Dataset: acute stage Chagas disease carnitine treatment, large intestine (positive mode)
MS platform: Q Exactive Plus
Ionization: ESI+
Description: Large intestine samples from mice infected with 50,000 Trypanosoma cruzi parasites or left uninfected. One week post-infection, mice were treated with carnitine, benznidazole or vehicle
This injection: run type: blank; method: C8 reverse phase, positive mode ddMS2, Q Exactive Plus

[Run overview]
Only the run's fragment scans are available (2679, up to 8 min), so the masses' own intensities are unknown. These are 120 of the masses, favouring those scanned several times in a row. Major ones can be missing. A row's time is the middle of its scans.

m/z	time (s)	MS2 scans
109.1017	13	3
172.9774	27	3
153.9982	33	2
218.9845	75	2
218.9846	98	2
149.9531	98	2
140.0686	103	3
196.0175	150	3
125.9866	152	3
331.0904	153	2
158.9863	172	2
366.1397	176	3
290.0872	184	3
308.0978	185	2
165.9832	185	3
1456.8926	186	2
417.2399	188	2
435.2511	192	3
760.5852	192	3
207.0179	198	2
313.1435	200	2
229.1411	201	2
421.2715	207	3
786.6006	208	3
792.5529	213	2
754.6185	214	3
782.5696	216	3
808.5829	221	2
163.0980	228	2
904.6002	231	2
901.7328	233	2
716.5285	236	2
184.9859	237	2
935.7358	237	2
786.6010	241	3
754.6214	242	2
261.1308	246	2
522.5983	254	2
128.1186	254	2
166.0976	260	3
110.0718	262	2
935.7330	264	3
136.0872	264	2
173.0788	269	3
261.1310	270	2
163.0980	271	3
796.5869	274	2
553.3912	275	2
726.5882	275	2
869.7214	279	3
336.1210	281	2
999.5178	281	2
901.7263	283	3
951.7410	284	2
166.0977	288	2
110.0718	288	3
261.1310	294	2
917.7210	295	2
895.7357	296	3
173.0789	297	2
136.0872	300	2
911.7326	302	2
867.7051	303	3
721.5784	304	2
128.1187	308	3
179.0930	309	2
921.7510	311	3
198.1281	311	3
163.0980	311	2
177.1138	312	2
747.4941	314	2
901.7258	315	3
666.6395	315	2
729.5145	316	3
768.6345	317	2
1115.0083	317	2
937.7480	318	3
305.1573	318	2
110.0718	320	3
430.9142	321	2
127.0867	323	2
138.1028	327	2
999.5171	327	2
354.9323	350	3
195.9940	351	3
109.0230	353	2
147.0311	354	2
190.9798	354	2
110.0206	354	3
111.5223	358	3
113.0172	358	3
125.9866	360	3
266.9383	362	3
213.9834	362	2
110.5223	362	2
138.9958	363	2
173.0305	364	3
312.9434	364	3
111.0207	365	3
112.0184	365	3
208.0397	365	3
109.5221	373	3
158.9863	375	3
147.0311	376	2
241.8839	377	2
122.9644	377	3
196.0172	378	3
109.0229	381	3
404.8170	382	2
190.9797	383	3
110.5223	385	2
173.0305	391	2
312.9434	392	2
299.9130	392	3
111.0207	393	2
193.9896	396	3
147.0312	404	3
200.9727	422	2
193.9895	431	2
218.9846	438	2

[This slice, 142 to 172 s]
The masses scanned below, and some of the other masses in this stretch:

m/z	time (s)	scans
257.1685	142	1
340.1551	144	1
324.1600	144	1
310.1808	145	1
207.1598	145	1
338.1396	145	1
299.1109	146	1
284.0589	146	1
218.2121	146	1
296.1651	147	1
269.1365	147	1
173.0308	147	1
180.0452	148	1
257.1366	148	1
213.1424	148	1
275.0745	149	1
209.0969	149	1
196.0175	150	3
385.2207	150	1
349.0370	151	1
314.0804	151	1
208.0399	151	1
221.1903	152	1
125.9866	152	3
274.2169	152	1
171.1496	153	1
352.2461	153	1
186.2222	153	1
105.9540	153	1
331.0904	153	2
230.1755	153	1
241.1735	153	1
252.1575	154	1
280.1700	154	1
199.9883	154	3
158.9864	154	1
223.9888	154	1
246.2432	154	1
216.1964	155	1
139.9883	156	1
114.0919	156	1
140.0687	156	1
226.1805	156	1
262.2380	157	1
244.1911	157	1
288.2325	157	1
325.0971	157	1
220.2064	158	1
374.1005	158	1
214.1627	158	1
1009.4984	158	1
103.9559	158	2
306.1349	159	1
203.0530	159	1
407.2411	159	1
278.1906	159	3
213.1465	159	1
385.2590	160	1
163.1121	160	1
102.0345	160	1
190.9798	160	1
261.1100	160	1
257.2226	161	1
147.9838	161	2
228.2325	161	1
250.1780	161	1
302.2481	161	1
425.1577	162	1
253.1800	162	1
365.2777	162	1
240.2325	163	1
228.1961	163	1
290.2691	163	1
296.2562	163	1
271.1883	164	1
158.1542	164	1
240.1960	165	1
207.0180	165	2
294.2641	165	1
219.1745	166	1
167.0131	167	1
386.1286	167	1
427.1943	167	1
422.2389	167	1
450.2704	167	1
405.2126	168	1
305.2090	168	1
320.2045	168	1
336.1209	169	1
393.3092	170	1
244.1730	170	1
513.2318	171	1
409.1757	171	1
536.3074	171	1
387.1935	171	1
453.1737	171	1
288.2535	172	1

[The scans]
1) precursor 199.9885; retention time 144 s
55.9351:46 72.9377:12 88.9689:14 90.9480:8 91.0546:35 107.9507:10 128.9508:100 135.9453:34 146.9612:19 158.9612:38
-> Likely inorganic or metal-containing ion.

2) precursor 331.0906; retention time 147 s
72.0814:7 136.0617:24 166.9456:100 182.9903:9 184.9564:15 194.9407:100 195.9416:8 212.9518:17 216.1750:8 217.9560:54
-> Small ions: 72.0814 C4H10N+. No confident formula. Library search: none.

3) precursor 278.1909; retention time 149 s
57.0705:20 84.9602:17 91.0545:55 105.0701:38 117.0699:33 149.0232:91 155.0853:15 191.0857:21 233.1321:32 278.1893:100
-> Composition C20H24N+; not identified further. Likely class: Dibenzocycloheptenes.
Peak assignments: m/z 57.0705 C4H9+ | m/z 91.0545 C7H7+ | m/z 105.0701 C8H9+ | m/z 117.0699 C9H9+ | m/z 155.0853 C12H11+ | m/z 191.0857 C15H11+ | m/z 233.1321 C18H17+ | m/z 278.1893 precursor

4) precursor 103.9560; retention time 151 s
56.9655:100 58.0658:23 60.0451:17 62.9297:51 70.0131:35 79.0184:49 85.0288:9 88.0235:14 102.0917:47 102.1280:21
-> No confident formula. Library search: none.

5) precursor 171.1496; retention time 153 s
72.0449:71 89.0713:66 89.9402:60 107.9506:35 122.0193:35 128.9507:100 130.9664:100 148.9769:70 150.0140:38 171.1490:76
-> Ion formula probably C9H19N2O+. This scan alone may not settle the call. Much of the strong signal is not assigned to this ion.

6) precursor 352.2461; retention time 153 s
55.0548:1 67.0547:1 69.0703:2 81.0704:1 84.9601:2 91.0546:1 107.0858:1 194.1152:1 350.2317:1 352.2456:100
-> Ion formula probably C18H35NNaO4+. Another ion of the same compound would help confirm this.
Peak assignments: m/z 55.0548 C4H7+ | m/z 67.0547 C5H7+ | m/z 69.0703 C5H9+ | m/z 81.0704 C6H9+ | m/z 91.0546 C7H7+ | m/z 107.0858 C8H11+ | m/z 194.1152 C9H17NNaO2+ | m/z 352.2456 precursor

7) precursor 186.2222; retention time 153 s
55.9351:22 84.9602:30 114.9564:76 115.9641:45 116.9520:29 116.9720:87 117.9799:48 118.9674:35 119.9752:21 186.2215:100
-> Ion formula probably C12H28N+. This scan alone may not settle the call. Much of the strong signal is not assigned to this ion.

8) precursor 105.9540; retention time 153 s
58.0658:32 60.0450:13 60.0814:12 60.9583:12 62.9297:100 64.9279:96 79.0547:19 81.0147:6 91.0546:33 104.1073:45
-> No confident formula. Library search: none.

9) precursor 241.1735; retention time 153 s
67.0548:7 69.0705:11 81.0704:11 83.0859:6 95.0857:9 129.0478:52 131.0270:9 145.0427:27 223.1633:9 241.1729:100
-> Mass differences fit H2O to 223.1633. Small ions: 95.0857 C7H11+, 83.0859 C6H11+, 81.0704 C6H9+, 69.0705 C5H9+, 67.0548 C5H7+. No confident formula. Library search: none.

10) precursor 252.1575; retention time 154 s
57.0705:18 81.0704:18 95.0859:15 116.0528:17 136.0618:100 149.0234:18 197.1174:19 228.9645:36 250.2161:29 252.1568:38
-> Composition C12H23NNaO3+; not identified further. Another ion of the same compound would help confirm this. Much of the strong signal is not assigned to this ion.

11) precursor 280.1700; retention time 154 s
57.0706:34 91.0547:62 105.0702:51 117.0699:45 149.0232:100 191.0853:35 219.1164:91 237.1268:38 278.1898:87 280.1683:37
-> Composition C19H22NO+; not identified further.

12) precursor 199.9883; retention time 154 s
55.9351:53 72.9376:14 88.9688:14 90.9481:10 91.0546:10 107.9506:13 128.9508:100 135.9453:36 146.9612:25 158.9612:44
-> Likely inorganic or metal-containing ion.

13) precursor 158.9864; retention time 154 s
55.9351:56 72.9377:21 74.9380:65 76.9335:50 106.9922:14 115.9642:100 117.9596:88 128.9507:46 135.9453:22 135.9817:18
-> Likely inorganic or metal-containing ion.

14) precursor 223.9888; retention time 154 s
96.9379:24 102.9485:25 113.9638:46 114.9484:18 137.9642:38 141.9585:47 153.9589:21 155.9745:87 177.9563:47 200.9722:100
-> Likely inorganic or metal-containing ion.

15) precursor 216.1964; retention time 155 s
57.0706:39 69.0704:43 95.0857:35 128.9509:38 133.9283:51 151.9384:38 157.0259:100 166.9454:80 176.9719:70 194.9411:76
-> Ion formula probably C12H26NO2+. Much of the strong signal is not assigned to this ion.

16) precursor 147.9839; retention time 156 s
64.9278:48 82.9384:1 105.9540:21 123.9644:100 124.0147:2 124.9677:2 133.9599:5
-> Likely inorganic or metal-containing ion.

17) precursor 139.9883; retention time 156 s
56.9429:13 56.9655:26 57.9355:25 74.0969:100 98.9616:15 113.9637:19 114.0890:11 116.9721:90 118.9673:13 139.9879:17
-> Likely inorganic or metal-containing ion. This scan alone may not settle the call.

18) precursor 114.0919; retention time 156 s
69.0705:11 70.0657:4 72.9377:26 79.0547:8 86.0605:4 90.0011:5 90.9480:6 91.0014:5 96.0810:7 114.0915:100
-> Ion formula probably C6H12NO+.

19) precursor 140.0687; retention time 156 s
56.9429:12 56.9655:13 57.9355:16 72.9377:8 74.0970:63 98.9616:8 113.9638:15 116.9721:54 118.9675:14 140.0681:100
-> Ion formula probably C5H11NNaO2+. The call may need more than this one scan. Much of the strong signal is not assigned to this ion.

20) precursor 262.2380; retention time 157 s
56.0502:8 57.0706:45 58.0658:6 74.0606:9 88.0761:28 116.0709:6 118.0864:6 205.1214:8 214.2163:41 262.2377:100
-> Ranked ion formulas (unconfirmed): C14H32NO3+ 0.78. Under C14H32NO3+: assigned ions: 214.2163 C13H28NO+, 118.0864 C5H12NO2+, 116.0709 C5H10NO2+, 88.0761 C4H10NO+, 74.0606 C3H8NO+, 58.0658 C3H8N+, 57.0706 C4H9+, 56.0502 C3H6N+. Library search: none.

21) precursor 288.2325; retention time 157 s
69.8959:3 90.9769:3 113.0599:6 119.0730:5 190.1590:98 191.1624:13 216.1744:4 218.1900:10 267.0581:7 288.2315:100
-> Ion C19H30NO+, likely [M+H]+ of C19H29NO; structure open.
Peak assignments: m/z 190.1590 C13H20N+ | m/z 216.1744 C15H22N+ | m/z 218.1900 C15H24N+ | m/z 288.2315 precursor

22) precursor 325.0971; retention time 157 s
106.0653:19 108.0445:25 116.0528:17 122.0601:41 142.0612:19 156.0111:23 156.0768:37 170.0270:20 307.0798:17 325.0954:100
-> Ion C13H17N4O4S+, likely [M+H]+ of C13H16N4O4S; structure open. Likely class: Benzene and substituted derivatives.
Peak assignments: m/z 106.0653 C7H8N+ | m/z 108.0445 C6H6NO+ | m/z 116.0528 C5H10NS+ | m/z 122.0601 C7H8NO+ | m/z 142.0612 C5H8N3O2+ | m/z 156.0111 C6H6NO2S+ | m/z 156.0768 C6H10N3O2+ | m/z 170.0270 C7H8NO2S+ | m/z 325.0954 precursor

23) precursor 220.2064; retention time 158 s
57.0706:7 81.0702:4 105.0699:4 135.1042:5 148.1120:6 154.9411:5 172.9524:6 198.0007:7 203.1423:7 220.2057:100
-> Ion formula probably C15H26N+.
Peak assignments: m/z 57.0706 C4H9+ | m/z 81.0702 C6H9+ | m/z 105.0699 C8H9+ | m/z 135.1042 C9H13N+• | m/z 148.1120 C10H14N+ | m/z 220.2057 precursor

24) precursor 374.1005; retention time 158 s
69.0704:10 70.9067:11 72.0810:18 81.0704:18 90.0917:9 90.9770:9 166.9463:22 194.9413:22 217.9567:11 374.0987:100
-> Small ions: 90.0917 C4H12NO+, 81.0704 C6H9+, 72.0810 C4H10N+, 69.0704 C5H9+. No confident formula. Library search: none.

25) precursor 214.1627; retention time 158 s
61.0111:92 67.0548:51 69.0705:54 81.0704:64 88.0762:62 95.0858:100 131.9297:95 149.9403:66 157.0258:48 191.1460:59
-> Ion formula probably C12H24NS+. The call may need more than this one scan.

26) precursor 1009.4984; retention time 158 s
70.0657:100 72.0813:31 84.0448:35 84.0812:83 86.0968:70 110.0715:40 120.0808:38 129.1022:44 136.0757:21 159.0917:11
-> Small ions: 159.0917 C10H11N2+, 136.0757 C8H10NO+, 129.1022 C6H13N2O+, 120.0808 C8H10N+, 110.0715 C5H8N3+, 86.0968 C5H12N+, 84.0812 C5H10N+, 84.0448 C4H6NO+, 72.0813 C4H10N+, 70.0657 C4H8N+. Possible markers: 136.0757 (tyrosine immonium), 120.0808 (phenylalanine immonium), 110.0715 (histidine immonium). No confident formula. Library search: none.

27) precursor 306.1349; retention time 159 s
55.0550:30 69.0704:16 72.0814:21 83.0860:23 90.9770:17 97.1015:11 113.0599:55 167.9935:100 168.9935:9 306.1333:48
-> Small ions: 113.0599 C6H9O2+, 97.1015 C7H13+, 83.0860 C6H11+, 72.0814 C4H10N+, 69.0704 C5H9+, 55.0550 C4H7+. Ranked ion formulas (unconfirmed): C16H20NO5+ 0.39. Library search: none.

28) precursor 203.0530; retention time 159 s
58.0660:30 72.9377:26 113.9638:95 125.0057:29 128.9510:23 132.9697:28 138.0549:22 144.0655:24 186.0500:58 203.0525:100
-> Ion formula probably C12H11OS+. Much of the strong signal is not assigned to this ion.

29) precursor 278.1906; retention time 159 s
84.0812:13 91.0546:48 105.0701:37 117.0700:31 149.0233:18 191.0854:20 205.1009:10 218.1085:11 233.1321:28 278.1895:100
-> Composition C20H24N+; not identified further. Likely class: Dibenzocycloheptenes.
Peak assignments: m/z 84.0812 C5H10N+ | m/z 91.0546 C7H7+ | m/z 105.0701 C8H9+ | m/z 117.0700 C9H9+ | m/z 191.0854 C15H11+ | m/z 205.1009 C16H13+ | m/z 218.1085 C17H14+• | m/z 233.1321 C18H17+ | m/z 278.1895 precursor

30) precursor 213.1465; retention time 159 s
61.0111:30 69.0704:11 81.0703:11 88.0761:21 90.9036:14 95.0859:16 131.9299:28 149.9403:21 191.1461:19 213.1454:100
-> No confident formula. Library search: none.

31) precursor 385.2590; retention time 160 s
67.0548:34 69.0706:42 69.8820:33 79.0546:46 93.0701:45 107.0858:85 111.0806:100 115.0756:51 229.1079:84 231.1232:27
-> Composition C21H37O6+; not identified further.
Peak assignments: m/z 67.0548 C5H7+ | m/z 69.0706 C5H9+ | m/z 79.0546 C6H7+ | m/z 93.0701 C7H9+ | m/z 107.0858 C8H11+ | m/z 111.0806 C7H11O+ | m/z 115.0756 C6H11O2+ | m/z 229.1079 C11H17O5+ | m/z 231.1232 C11H19O5+

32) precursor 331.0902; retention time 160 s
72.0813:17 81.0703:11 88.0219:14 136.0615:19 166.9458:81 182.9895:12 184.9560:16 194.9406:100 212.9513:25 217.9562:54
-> Small ions: 81.0703 C6H9+, 72.0813 C4H10N+. No confident formula. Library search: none.

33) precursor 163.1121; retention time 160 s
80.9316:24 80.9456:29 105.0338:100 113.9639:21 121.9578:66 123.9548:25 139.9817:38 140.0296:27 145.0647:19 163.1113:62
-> Ion formula probably C11H15O+.

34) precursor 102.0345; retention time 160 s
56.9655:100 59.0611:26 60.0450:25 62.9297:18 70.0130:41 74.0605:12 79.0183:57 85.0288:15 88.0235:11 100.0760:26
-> No confident formula. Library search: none.

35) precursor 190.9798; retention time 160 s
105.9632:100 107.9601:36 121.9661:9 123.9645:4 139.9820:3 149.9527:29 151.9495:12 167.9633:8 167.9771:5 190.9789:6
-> Likely inorganic or metal-containing ion.

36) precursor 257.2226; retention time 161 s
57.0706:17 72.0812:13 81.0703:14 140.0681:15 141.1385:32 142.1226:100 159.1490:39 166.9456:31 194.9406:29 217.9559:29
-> Ion formula probably C14H29N2O2+. The call may need more than this one scan.
Candidates for C14H28N2O2 [M+H]+, with the chance of each: N-[2-(hexanoylamino)ethyl]hexanamide, CCCCCC(=O)NCCNC(=O)CCCCC, p=0.22 | none of these, p=0.78
Peak assignments: m/z 57.0706 C4H9+ | m/z 72.0812 C4H10N+ | m/z 81.0703 C6H9+ | m/z 141.1385 C8H17N2+ | m/z 142.1226 C8H16NO+ | m/z 159.1490 C8H19N2O+

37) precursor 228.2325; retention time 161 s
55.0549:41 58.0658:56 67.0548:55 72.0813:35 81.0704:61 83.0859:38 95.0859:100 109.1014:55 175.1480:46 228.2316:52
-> Ion C14H30NO+, likely [M+H]+ of C14H29NO; structure open.
Peak assignments: m/z 55.0549 C4H7+ | m/z 58.0658 C3H8N+ | m/z 67.0548 C5H7+ | m/z 72.0813 C4H10N+ | m/z 81.0704 C6H9+ | m/z 83.0859 C6H11+ | m/z 95.0859 C7H11+ | m/z 109.1014 C8H13+ | m/z 228.2316 precursor

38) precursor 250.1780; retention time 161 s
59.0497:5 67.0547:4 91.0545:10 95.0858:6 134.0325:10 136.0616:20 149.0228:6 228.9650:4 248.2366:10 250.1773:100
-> Composition C13H25NNaO2+; not identified further. Another ion of the same compound would help confirm this.

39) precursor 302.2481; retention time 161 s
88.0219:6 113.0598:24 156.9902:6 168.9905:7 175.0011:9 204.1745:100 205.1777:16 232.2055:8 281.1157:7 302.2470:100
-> Ion C20H32NO+, likely [M+H]+ of C20H31NO; structure open.
Peak assignments: m/z 204.1745 C14H22N+ | m/z 232.2055 C16H26N+ | m/z 302.2470 precursor

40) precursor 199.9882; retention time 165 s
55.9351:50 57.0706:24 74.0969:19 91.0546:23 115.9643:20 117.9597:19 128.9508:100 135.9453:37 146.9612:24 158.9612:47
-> Likely inorganic or metal-containing ion.

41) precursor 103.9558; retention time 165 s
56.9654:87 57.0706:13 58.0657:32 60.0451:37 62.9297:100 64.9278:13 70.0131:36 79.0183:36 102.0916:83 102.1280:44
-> No confident formula. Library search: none.

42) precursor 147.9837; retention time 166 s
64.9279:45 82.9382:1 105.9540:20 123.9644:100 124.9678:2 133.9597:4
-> Likely inorganic or metal-containing ion.

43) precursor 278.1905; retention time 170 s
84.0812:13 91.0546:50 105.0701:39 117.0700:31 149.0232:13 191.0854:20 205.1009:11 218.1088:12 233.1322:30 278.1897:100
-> Composition C20H24N+; not identified further. Likely class: Dibenzocycloheptenes.
Peak assignments: m/z 84.0812 C5H10N+ | m/z 91.0546 C7H7+ | m/z 105.0701 C8H9+ | m/z 117.0700 C9H9+ | m/z 191.0854 C15H11+ | m/z 205.1009 C16H13+ | m/z 218.1088 C17H14+• | m/z 233.1322 C18H17+ | m/z 278.1897 precursor

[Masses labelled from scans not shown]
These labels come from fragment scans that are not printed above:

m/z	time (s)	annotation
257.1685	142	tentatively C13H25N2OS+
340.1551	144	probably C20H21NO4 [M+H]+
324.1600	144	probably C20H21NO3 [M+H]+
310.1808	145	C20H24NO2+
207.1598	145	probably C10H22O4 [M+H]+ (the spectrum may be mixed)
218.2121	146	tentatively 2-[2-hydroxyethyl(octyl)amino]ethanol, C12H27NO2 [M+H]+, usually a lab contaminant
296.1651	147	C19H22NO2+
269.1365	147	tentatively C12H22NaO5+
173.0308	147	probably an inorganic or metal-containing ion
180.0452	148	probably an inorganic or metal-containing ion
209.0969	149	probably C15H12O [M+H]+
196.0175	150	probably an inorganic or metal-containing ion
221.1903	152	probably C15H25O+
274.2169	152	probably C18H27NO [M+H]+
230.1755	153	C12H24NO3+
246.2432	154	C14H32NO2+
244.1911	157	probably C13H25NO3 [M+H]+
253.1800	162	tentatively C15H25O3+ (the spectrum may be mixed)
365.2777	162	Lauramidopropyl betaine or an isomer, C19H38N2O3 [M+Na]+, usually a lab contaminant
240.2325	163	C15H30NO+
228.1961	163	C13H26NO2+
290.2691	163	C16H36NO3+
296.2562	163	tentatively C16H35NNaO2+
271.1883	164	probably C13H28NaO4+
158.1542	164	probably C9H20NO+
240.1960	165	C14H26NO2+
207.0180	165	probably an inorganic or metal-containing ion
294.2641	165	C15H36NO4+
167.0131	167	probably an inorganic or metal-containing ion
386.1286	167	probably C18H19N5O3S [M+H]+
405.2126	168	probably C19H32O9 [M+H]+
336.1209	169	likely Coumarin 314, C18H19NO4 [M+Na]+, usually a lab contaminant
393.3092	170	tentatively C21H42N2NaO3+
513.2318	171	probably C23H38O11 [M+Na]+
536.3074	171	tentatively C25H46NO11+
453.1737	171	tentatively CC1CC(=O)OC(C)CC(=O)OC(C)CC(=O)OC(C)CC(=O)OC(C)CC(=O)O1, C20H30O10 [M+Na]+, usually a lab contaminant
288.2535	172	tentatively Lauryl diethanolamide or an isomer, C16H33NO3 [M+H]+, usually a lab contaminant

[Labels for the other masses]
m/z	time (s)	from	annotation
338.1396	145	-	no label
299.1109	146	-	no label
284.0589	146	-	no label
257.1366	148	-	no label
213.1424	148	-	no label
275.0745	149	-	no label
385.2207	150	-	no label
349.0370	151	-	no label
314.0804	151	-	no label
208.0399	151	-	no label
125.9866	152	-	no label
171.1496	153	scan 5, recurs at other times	tentatively C9H19N2O+ (the spectrum may be mixed) (perhaps background, or a peak's tail)
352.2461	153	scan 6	tentatively C18H35NNaO4+
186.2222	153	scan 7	tentatively C12H28N+ (the spectrum may be mixed)
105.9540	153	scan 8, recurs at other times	no label (perhaps background, or a peak's tail)
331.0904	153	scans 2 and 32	no label
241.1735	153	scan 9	no label
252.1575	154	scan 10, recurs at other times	probably C12H23NNaO3+ (the spectrum may be mixed) (perhaps background, or a peak's tail)
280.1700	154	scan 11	probably C19H22NO+
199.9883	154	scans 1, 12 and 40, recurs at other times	probably an inorganic or metal-containing ion (perhaps background, or a peak's tail)
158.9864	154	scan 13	probably an inorganic or metal-containing ion
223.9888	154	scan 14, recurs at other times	probably an inorganic or metal-containing ion (perhaps background, or a peak's tail)
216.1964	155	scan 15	tentatively C12H26NO2+ (the spectrum may be mixed)
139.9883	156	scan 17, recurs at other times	probably an inorganic or metal-containing ion (perhaps background, or a peak's tail)
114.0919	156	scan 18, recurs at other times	tentatively C6H12NO+ (perhaps background, or a peak's tail)
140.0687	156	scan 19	tentatively C5H11NNaO2+ (the spectrum may be mixed)
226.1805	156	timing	probably [M+H-H2O]+ of the molecule that gives 244.1911 (C13H25NO3)
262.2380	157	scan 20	no label
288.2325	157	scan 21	probably C19H29NO [M+H]+
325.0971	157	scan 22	probably C13H16N4O4S [M+H]+
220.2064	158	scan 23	tentatively C15H26N+
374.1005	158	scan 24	no label
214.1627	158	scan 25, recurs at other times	tentatively C12H24NS+ (perhaps background, or a peak's tail)
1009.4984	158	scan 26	no label
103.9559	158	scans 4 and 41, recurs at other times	no label (perhaps background, or a peak's tail)
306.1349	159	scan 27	no label
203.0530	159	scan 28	tentatively C12H11OS+ (the spectrum may be mixed)
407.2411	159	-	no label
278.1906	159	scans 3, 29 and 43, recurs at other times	C20H24N+ (perhaps background, or a peak's tail)
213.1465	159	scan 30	no label
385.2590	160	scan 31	C21H37O6+
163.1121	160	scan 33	tentatively C11H15O+
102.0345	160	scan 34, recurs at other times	no label (perhaps background, or a peak's tail)
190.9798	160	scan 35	probably an inorganic or metal-containing ion
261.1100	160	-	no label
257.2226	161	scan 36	tentatively C14H29N2O2+
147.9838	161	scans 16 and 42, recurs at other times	probably an inorganic or metal-containing ion (perhaps background, or a peak's tail)
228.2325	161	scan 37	probably C14H29NO [M+H]+
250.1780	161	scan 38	probably C13H25NNaO2+
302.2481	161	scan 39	probably C20H31NO [M+H]+
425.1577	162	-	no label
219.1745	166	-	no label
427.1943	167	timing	probably [M+Na]+ of the molecule that gives 405.2126 (C19H32O9)
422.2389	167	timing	probably [M+NH4]+ of the molecule that gives 405.2126 (C19H32O9)
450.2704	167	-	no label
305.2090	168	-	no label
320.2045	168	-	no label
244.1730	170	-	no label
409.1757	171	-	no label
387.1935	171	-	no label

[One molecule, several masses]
- At 157 s, 2 masses probably come from one molecule, C13H25NO3: 244.1911 [M+H]+ and 226.1805 [M+H-H2O]+.
- At 168 s, 3 masses probably come from one molecule, C19H32O9: 405.2126 [M+H]+, 427.1943 [M+Na]+ and 422.2389 [M+NH4]+.